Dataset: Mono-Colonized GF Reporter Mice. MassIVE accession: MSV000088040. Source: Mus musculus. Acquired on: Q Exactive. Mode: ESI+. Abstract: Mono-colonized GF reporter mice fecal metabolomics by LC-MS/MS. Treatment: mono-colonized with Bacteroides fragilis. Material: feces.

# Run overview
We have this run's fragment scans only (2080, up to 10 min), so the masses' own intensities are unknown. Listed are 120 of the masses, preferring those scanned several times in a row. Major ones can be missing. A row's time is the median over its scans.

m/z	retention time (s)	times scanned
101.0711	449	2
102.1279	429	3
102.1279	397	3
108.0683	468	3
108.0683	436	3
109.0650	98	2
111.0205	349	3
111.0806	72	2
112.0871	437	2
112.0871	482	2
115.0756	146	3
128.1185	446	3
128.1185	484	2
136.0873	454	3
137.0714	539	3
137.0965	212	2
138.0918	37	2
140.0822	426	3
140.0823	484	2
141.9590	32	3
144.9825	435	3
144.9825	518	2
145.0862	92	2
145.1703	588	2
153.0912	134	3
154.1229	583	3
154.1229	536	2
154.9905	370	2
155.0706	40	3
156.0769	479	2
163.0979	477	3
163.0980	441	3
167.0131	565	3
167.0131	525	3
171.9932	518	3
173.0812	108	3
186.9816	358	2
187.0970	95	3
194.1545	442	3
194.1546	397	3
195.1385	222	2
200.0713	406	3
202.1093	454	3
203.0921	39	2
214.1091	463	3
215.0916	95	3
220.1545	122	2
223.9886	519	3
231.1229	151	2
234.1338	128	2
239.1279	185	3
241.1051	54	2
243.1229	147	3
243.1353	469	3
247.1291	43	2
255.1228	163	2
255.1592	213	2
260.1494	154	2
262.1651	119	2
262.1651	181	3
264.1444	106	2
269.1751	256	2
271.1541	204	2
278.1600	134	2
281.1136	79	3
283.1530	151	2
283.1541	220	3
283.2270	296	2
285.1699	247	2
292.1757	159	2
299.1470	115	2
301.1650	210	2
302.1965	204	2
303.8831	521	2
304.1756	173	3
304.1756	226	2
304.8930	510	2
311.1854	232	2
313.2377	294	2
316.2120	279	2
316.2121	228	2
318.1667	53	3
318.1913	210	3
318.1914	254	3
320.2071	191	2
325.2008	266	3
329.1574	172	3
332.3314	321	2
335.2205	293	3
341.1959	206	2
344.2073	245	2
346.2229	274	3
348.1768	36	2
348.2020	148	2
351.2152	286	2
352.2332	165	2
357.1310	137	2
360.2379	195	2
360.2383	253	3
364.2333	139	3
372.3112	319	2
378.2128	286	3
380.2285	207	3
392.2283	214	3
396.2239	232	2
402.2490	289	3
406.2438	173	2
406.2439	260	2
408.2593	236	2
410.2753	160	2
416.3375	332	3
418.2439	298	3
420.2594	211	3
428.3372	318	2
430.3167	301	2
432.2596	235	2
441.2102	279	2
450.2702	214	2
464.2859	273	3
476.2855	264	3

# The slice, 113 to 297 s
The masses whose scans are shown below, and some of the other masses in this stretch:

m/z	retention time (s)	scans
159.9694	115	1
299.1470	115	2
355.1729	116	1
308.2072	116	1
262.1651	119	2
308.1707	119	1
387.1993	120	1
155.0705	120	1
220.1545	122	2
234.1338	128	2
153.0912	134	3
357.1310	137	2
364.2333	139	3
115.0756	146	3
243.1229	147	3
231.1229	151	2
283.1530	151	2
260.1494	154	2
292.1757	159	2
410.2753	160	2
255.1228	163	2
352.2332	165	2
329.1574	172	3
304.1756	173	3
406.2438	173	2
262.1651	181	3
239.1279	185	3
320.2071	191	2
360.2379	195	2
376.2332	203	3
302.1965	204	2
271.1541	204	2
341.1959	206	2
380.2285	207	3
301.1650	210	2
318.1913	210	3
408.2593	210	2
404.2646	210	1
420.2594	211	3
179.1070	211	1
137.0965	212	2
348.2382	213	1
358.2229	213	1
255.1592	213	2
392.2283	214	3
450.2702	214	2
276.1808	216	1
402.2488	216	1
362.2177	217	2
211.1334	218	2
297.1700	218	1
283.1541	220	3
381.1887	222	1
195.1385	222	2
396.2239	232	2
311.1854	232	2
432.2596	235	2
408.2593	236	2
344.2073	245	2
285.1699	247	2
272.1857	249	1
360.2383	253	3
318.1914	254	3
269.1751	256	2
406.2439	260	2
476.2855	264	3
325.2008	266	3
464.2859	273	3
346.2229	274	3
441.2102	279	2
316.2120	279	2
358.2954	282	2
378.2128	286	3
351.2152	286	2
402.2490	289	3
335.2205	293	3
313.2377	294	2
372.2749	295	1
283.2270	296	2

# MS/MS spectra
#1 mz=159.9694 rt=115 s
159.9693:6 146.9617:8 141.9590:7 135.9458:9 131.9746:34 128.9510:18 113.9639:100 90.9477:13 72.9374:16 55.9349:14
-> Likely inorganic or metal-containing ion. Confidence 0.80.

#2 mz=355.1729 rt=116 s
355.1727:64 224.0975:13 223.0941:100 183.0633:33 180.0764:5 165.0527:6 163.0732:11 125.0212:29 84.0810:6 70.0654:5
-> Tentative composition C16H28NaO7+. Confidence 0.71.
Fragment ions: m/z 125.0212 C4H6NaO3+; m/z 163.0732 C8H12NaO2+ (C8H16O5 lost); m/z 165.0527 C7H10NaO3+ (C9H18O4 lost); m/z 183.0633 C7H12NaO4+ (C9H16O3 lost); m/z 223.0941 C10H16NaO4+ (C6H12O3 lost); m/z 355.1727 C16H28NaO7+ (precursor)

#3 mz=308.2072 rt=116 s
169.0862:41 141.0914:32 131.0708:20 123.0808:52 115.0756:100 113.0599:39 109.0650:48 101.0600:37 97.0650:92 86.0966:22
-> Tentative composition C14H30NO6+. Confidence 0.85.
Fragment ions: m/z 97.0650 C6H9O+; m/z 101.0600 C5H9O2+; m/z 109.0650 C7H9O+; m/z 113.0599 C6H9O2+; m/z 115.0756 C6H11O2+ (C8H19NO4 lost); m/z 131.0708 C6H11O3+ (C8H19NO3 lost); m/z 141.0914 C8H13O2+; m/z 169.0862 C9H13O3+

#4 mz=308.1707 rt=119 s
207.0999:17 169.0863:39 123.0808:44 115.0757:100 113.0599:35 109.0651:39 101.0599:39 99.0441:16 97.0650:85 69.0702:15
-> Tentative composition C13H26NO7+. Confidence 0.75.
Fragment ions: m/z 69.0702 C5H9+; m/z 97.0650 C6H9O+; m/z 99.0441 C5H7O2+; m/z 101.0599 C5H9O2+; m/z 109.0651 C7H9O+; m/z 113.0599 C6H9O2+ (C7H17NO5 lost); m/z 115.0757 C6H11O2+ (C7H15NO5 lost); m/z 169.0863 C9H13O3+

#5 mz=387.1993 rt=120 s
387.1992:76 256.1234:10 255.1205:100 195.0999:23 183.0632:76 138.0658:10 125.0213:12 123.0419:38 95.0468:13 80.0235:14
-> Tentative composition C17H32NaO8+. Confidence 0.71.
Fragment ions: m/z 95.0468 C4H8NaO+; m/z 123.0419 C5H8NaO2+; m/z 125.0213 C4H6NaO3+; m/z 183.0632 C7H12NaO4+; m/z 195.0999 C9H16NaO3+ (C8H16O5 lost); m/z 255.1205 C11H20NaO5+ (C6H12O3 lost); m/z 387.1992 C17H32NaO8+ (precursor)

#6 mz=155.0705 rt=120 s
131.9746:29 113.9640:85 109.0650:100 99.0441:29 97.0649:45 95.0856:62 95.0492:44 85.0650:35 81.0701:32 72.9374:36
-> Likely formula C8H10O3 ([M+H]+, ion C8H11O3+). Confidence 0.75.
Fragment ions: m/z 81.0701 C6H9+ (C2H2O3 lost); m/z 85.0650 C5H9O+ (C3H2O2 lost); m/z 95.0492 C6H7O+ (C2H4O2 lost); m/z 97.0649 C6H9O+ (C2H2O2 lost); m/z 99.0441 C5H7O2+ (C3H4O lost); m/z 109.0650 C7H9O+ (CH2O2 lost)

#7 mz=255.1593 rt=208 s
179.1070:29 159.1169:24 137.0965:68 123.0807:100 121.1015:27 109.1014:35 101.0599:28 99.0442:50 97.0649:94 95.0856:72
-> The ion is C14H23O4+. Confidence 0.97.
Fragment ions: m/z 95.0856 C7H11+ (C7H12O4 lost); m/z 97.0649 C6H9O+ (C8H14O3 lost); m/z 99.0442 C5H7O2+ (C9H16O2 lost); m/z 101.0599 C5H9O2+ (C9H14O2 lost); m/z 109.1014 C8H13+ (C6H10O4 lost); m/z 159.1169 C12H15+; m/z 179.1070 C11H15O2+ (C3H8O2 lost)

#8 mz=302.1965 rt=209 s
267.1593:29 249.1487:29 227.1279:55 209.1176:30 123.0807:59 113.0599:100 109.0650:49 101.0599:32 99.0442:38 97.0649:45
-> The ion is C15H28NO5+. Confidence 0.97.
Fragment ions: m/z 97.0649 C6H9O+; m/z 99.0442 C5H7O2+; m/z 101.0599 C5H9O2+; m/z 109.0650 C7H9O+ (C8H19NO4 lost); m/z 113.0599 C6H9O2+ (C9H19NO3 lost); m/z 209.1176 C12H17O3+; m/z 227.1279 C12H19O4+ (C3H9NO lost); m/z 249.1487 C15H21O3+ (2 H2O + NH3 lost); m/z 267.1593 C15H23O4+ (H2O + NH3 lost)

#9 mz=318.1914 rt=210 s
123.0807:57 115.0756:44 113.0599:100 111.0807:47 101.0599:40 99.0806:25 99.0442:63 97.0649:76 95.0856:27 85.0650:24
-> The ion is C15H28NO6+. Confidence 0.99.
Fragment ions: m/z 85.0650 C5H9O+; m/z 95.0856 C7H11+; m/z 97.0649 C6H9O+; m/z 99.0442 C5H7O2+; m/z 99.0806 C6H11O+; m/z 101.0599 C5H9O2+; m/z 111.0807 C7H11O+; m/z 113.0599 C6H9O2+; m/z 115.0756 C6H11O2+

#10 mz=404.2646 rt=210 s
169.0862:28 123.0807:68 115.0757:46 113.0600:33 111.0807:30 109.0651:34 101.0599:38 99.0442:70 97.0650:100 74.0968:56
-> The ion is C20H38NO7+. Confidence 0.97.
Fragment ions: m/z 97.0650 C6H9O+; m/z 99.0442 C5H7O2+; m/z 101.0599 C5H9O2+; m/z 109.0651 C7H9O+; m/z 111.0807 C7H11O+; m/z 113.0600 C6H9O2+; m/z 115.0757 C6H11O2+; m/z 169.0862 C9H13O3+

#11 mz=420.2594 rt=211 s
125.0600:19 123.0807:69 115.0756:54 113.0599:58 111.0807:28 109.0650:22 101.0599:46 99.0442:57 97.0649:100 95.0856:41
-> Likely formula C20H34O8 ([M+NH4]+, ion C20H38NO8+). Confidence 0.94.
Fragment ions: m/z 95.0856 C7H11+; m/z 97.0649 C6H9O+; m/z 99.0442 C5H7O2+; m/z 101.0599 C5H9O2+; m/z 109.0650 C7H9O+; m/z 111.0807 C7H11O+; m/z 113.0599 C6H9O2+; m/z 115.0756 C6H11O2+; m/z 125.0600 C7H9O2+

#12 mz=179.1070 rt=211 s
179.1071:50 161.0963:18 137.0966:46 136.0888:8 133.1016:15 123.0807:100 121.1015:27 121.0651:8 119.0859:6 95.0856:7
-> The ion is C11H15O2+. Confidence 1.00.
Fragment ions: m/z 95.0856 C7H11+ (C4H4O2 lost); m/z 119.0859 C9H11+ (C2H4O2 lost); m/z 121.0651 C8H9O+ (C3H6O lost); m/z 133.1016 C10H13+ (CH2O2 lost); m/z 161.0963 C11H13O+ (H2O lost); m/z 179.1071 C11H15O2+ (precursor)

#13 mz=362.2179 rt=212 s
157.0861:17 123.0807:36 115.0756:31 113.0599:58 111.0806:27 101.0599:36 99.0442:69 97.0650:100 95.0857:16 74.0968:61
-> Tentative composition C17H32NO7+. Confidence 0.59.
Fragment ions: m/z 95.0857 C7H11+; m/z 97.0650 C6H9O+; m/z 99.0442 C5H7O2+; m/z 101.0599 C5H9O2+; m/z 111.0806 C7H11O+; m/z 113.0599 C6H9O2+; m/z 115.0756 C6H11O2+; m/z 157.0861 C8H13O3+

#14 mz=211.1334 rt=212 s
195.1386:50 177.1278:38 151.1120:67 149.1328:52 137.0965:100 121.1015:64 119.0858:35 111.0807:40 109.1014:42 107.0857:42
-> The ion is C12H19O3+. Confidence 1.00.
Fragment ions: m/z 107.0857 C8H11+ (C4H8O3 lost); m/z 109.1014 C8H13+ (C4H6O3 lost); m/z 111.0807 C7H11O+ (C5H8O2 lost); m/z 119.0858 C9H11+ (C3H8O3 lost); m/z 149.1328 C11H17+ (CH2O3 lost); m/z 151.1120 C10H15O+ (C2H4O2 lost)

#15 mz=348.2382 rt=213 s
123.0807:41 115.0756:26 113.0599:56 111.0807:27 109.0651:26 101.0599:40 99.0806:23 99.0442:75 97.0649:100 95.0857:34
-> Tentative composition C17H34NO6+. Another ion of the same compound would help confirm this. Confidence 0.86.
Fragment ions: m/z 95.0857 C7H11+; m/z 97.0649 C6H9O+; m/z 99.0442 C5H7O2+; m/z 99.0806 C6H11O+; m/z 101.0599 C5H9O2+; m/z 109.0651 C7H9O+; m/z 111.0807 C7H11O+; m/z 113.0599 C6H9O2+; m/z 115.0756 C6H11O2+

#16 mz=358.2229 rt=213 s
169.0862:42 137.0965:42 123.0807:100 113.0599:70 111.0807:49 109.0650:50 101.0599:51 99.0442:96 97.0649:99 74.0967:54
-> Tentative composition C18H32NO6+. Confidence 0.89.
Fragment ions: m/z 97.0649 C6H9O+; m/z 99.0442 C5H7O2+; m/z 101.0599 C5H9O2+; m/z 109.0650 C7H9O+; m/z 111.0807 C7H11O+; m/z 113.0599 C6H9O2+; m/z 169.0862 C9H13O3+ (C9H19NO3 lost)

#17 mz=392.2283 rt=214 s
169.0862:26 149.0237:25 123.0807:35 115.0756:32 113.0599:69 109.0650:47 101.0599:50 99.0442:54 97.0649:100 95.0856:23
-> Likely formula C18H30O8 ([M+NH4]+, ion C18H34NO8+). Confidence 0.96.
Structure candidates for C18H30O8 [M+NH4]+, most likely first: CC(OCC1CO1)C(OCC1CO1)C(OCC1CO1)C(C)OCC1CO1, p=0.07; C(OCC(COCC1CO1)C(COCC1CO1)COCC1CO1)C1CO1, p=0.04; not listed, p=0.89
Fragment ions: m/z 95.0856 C7H11+; m/z 97.0649 C6H9O+; m/z 99.0442 C5H7O2+; m/z 101.0599 C5H9O2+; m/z 109.0650 C7H9O+; m/z 113.0599 C6H9O2+; m/z 115.0756 C6H11O2+; m/z 149.0237 C8H5O3+; m/z 169.0862 C9H13O3+

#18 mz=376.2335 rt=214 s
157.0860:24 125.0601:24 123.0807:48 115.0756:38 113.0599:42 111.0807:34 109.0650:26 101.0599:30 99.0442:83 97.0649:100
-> The ion is C18H34NO7+. Confidence 0.98.
Fragment ions: m/z 97.0649 C6H9O+; m/z 99.0442 C5H7O2+; m/z 101.0599 C5H9O2+; m/z 109.0650 C7H9O+; m/z 111.0807 C7H11O+; m/z 113.0599 C6H9O2+; m/z 115.0756 C6H11O2+; m/z 125.0601 C7H9O2+; m/z 157.0860 C8H13O3+

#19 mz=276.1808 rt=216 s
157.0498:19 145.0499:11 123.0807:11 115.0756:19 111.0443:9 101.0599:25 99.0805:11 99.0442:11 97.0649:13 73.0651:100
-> Likely formula C13H22O5 ([M+NH4]+, ion C13H26NO5+). Confidence 0.83.
Fragment ions: m/z 73.0651 C4H9O+; m/z 97.0649 C6H9O+ (C7H17NO4 lost); m/z 99.0442 C5H7O2+ (C8H19NO3 lost); m/z 99.0805 C6H11O+ (C7H15NO4 lost); m/z 101.0599 C5H9O2+ (C8H17NO3 lost); m/z 111.0443 C6H7O2+; m/z 115.0756 C6H11O2+ (C7H15NO3 lost); m/z 145.0499 C6H9O4+ (C7H17NO lost)

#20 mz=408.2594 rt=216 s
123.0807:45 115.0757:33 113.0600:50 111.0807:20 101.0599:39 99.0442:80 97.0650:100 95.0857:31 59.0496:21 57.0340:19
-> Likely formula C19H34O8 ([M+NH4]+, ion C19H38NO8+). Confidence 0.96.
Fragment ions: m/z 57.0340 C3H5O+; m/z 59.0496 C3H7O+; m/z 95.0857 C7H11+; m/z 97.0650 C6H9O+; m/z 99.0442 C5H7O2+; m/z 101.0599 C5H9O2+; m/z 111.0807 C7H11O+; m/z 113.0600 C6H9O2+; m/z 115.0757 C6H11O2+

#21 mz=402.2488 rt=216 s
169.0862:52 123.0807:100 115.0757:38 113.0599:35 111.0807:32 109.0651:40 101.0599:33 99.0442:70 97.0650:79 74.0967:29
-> Tentative composition C20H36NO7+. Confidence 0.80.
Fragment ions: m/z 97.0650 C6H9O+; m/z 99.0442 C5H7O2+; m/z 101.0599 C5H9O2+; m/z 109.0651 C7H9O+; m/z 111.0807 C7H11O+; m/z 113.0599 C6H9O2+; m/z 115.0757 C6H11O2+; m/z 169.0862 C9H13O3+

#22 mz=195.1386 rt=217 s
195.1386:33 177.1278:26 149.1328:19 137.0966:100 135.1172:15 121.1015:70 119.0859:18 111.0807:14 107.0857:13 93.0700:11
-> The ion is C12H19O2+. Confidence 1.00.
Fragment ions: m/z 93.0700 C7H9+ (C5H10O2 lost); m/z 107.0857 C8H11+ (C4H8O2 lost); m/z 111.0807 C7H11O+ (C5H8O lost); m/z 119.0859 C9H11+ (C3H8O2 lost); m/z 135.1172 C10H15+ (C2H4O2 lost); m/z 149.1328 C11H17+ (CH2O2 lost); m/z 177.1278 C12H17O+ (H2O lost); m/z 195.1386 C12H19O2+ (precursor)

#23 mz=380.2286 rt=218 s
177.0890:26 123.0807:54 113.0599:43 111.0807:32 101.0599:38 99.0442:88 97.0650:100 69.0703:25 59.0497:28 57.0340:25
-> Likely formula C17H30O8 ([M+NH4]+, ion C17H34NO8+). Confidence 0.96.
Fragment ions: m/z 57.0340 C3H5O+; m/z 59.0497 C3H7O+; m/z 69.0703 C5H9+; m/z 97.0650 C6H9O+; m/z 99.0442 C5H7O2+; m/z 101.0599 C5H9O2+; m/z 111.0807 C7H11O+; m/z 113.0599 C6H9O2+

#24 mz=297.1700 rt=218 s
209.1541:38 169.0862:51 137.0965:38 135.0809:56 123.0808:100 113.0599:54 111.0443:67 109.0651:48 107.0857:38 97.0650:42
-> The ion is C16H25O5+. Confidence 0.99.
Fragment ions: m/z 97.0650 C6H9O+; m/z 107.0857 C8H11+ (C8H14O5 lost); m/z 109.0651 C7H9O+ (C9H16O4 lost); m/z 111.0443 C6H7O2+ (C10H18O3 lost); m/z 113.0599 C6H9O2+ (C10H16O3 lost); m/z 135.0809 C9H11O+ (C7H14O4 lost); m/z 169.0862 C9H13O3+ (C7H12O2 lost); m/z 209.1541 C13H21O2+ (C3H4O3 lost)

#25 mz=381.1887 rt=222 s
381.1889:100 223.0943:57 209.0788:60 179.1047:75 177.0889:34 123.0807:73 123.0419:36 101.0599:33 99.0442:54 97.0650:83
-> Likely formula C18H30O7 ([M+Na]+, ion C18H30NaO7+). Confidence 0.83.
Fragment ions: m/z 97.0650 C6H9O+; m/z 99.0442 C5H7O2+; m/z 101.0599 C5H9O2+; m/z 123.0419 C5H8NaO2+; m/z 177.0889 C9H14NaO2+; m/z 179.1047 C9H16NaO2+; m/z 209.0788 C9H14NaO4+ (C9H16O3 lost); m/z 223.0943 C10H16NaO4+ (C8H14O3 lost); m/z 381.1889 C18H30NaO7+ (precursor)

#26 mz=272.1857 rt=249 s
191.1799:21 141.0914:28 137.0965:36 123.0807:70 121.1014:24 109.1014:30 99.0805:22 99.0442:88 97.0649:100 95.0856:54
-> Tentative composition C14H26NO4+. Another ion of the same compound would help confirm this. Confidence 0.68.
Fragment ions: m/z 95.0856 C7H11+ (C7H15NO4 lost); m/z 97.0649 C6H9O+ (C8H17NO3 lost); m/z 99.0442 C5H7O2+ (C9H19NO2 lost); m/z 99.0805 C6H11O+ (C8H15NO3 lost); m/z 109.1014 C8H13+ (C6H13NO4 lost); m/z 141.0914 C8H13O2+ (C6H13NO2 lost)

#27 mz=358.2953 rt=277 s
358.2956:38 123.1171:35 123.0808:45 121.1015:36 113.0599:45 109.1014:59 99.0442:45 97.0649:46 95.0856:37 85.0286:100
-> acylcarnitine; CAR 13:0; C20H39NO4; [M+H]+. The spectrum gives chain length, not branching or attachment site.
Fragment ions: m/z 85.0286 C4H5O2+; m/z 95.0856 C7H11+; m/z 97.0649 C6H9O+; m/z 99.0442 C5H7O2+; m/z 109.1014 C8H13+; m/z 113.0599 C6H9O2+; m/z 123.1171 C9H15+; m/z 358.2956 C20H40NO4+ (precursor)

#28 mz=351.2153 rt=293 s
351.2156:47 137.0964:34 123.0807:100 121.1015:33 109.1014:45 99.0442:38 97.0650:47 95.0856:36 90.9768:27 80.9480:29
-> Tentative composition C18H32NaO5+. Another ion of the same compound would help confirm this. Confidence 0.58.
Fragment ions: m/z 95.0856 C7H11+; m/z 97.0650 C6H9O+; m/z 99.0442 C5H7O2+; m/z 109.1014 C8H13+; m/z 351.2156 C18H32NaO5+ (precursor)

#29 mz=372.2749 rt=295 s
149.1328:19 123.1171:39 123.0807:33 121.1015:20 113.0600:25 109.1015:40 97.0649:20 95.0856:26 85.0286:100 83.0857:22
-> acylcarnitine; CAR 13:1;O; C20H37NO5; [M+H]+. Only the carbons, unsaturation and extra oxygens of the chain are known.
Fragment ions: m/z 83.0857 C6H11+; m/z 85.0286 C4H5O2+; m/z 95.0856 C7H11+; m/z 97.0649 C6H9O+; m/z 109.1015 C8H13+; m/z 113.0600 C6H9O2+; m/z 123.1171 C9H15+; m/z 149.1328 C11H17+

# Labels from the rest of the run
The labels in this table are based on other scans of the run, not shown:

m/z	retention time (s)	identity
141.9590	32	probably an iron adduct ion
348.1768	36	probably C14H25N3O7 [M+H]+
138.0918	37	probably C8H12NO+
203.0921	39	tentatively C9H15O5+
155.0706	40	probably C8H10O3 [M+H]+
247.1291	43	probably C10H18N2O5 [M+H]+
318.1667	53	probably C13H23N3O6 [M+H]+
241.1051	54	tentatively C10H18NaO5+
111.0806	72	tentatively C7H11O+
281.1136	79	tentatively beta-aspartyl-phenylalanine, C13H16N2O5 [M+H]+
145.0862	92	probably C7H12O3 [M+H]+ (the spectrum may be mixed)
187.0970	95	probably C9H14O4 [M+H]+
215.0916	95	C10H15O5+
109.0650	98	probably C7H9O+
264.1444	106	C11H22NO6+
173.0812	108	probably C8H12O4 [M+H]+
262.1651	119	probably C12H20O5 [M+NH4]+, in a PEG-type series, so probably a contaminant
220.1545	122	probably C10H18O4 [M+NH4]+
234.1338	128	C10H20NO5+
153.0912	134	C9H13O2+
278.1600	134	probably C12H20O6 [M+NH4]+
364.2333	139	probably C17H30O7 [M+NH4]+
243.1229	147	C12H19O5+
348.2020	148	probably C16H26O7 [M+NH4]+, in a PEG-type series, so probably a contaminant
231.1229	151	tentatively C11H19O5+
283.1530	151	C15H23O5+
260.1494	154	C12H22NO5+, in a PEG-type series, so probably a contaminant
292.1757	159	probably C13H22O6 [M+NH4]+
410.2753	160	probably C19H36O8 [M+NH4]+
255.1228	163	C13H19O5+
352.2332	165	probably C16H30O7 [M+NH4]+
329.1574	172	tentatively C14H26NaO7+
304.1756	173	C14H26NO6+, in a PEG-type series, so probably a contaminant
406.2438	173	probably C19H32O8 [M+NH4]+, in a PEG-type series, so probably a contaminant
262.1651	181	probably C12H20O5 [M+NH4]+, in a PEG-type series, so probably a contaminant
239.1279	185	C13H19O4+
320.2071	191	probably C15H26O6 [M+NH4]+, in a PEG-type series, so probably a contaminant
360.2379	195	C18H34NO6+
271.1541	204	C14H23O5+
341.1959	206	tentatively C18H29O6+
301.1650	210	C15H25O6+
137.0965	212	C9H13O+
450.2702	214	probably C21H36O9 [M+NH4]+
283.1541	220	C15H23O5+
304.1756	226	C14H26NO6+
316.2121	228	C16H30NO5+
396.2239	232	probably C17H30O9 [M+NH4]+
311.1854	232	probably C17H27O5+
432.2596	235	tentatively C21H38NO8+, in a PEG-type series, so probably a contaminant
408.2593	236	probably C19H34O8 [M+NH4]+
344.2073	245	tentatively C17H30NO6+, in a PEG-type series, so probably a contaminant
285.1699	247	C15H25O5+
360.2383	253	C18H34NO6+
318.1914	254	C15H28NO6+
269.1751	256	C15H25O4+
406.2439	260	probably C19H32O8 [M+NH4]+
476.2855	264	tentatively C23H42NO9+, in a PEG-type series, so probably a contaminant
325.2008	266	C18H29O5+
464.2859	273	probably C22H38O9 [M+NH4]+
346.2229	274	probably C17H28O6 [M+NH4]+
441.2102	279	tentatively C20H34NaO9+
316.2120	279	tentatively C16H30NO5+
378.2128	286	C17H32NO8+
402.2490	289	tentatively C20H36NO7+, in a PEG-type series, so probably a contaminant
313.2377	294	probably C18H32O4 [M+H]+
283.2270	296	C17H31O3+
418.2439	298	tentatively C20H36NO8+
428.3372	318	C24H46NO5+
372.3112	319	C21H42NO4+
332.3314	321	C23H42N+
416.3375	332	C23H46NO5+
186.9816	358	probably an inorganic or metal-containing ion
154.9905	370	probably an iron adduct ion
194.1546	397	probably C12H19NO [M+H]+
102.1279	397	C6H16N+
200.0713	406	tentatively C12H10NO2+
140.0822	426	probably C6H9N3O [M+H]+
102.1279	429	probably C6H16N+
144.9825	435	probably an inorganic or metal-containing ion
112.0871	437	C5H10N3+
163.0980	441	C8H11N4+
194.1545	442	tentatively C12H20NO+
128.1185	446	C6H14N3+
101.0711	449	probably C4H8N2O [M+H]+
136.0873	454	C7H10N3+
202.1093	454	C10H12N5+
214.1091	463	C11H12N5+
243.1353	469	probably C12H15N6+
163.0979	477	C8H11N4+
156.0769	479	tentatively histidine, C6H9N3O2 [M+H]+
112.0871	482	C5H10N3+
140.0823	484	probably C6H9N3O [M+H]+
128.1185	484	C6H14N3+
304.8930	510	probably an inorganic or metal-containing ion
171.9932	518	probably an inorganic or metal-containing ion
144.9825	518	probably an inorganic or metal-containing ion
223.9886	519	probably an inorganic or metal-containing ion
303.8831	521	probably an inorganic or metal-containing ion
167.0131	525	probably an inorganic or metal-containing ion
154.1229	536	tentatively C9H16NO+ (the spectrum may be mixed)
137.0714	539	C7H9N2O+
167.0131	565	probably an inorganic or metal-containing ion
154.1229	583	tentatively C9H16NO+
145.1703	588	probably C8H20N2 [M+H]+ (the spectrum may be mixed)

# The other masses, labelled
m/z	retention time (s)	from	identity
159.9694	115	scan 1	probably an inorganic or metal-containing ion
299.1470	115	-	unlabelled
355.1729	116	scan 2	tentatively C16H28NaO7+
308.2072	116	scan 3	tentatively C14H30NO6+
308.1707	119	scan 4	tentatively C13H26NO7+
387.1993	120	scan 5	tentatively C17H32NaO8+
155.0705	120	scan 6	probably C8H10O3 [M+H]+
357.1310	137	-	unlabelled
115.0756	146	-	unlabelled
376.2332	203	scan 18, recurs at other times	C18H34NO7+ (perhaps background, or a peak's tail)
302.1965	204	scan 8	C15H28NO5+
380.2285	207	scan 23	probably C17H30O8 [M+NH4]+
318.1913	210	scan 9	C15H28NO6+
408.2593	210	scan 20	probably C19H34O8 [M+NH4]+, in a PEG-type series, so probably a contaminant
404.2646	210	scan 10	C20H38NO7+
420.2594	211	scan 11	probably C20H34O8 [M+NH4]+
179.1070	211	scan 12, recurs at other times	C11H15O2+ (perhaps background, or a peak's tail)
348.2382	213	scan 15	tentatively C17H34NO6+
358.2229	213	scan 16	tentatively C18H32NO6+
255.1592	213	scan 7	C14H23O4+
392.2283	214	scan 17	probably C18H30O8 [M+NH4]+
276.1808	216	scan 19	probably C13H22O5 [M+NH4]+
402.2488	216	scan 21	tentatively C20H36NO7+
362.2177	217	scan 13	tentatively C17H32NO7+
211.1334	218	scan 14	C12H19O3+
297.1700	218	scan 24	C16H25O5+
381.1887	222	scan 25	probably C18H30O7 [M+Na]+
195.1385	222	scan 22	C12H19O2+
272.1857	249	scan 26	tentatively C14H26NO4+
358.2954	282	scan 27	CAR 13:0, C20H39NO4 [M+H]+
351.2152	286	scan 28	tentatively C18H32NaO5+
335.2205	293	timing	probably [M+Na]+ of the molecule that gives 313.2377 (C18H32O4)
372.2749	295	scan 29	CAR 13:1;O, C20H37NO5 [M+H]+
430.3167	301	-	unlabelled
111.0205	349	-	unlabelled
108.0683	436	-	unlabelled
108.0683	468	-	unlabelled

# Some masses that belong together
- At 294 s, 2 masses probably come from one molecule, C18H32O4: 313.2377 [M+H]+ and 335.2205 [M+Na]+.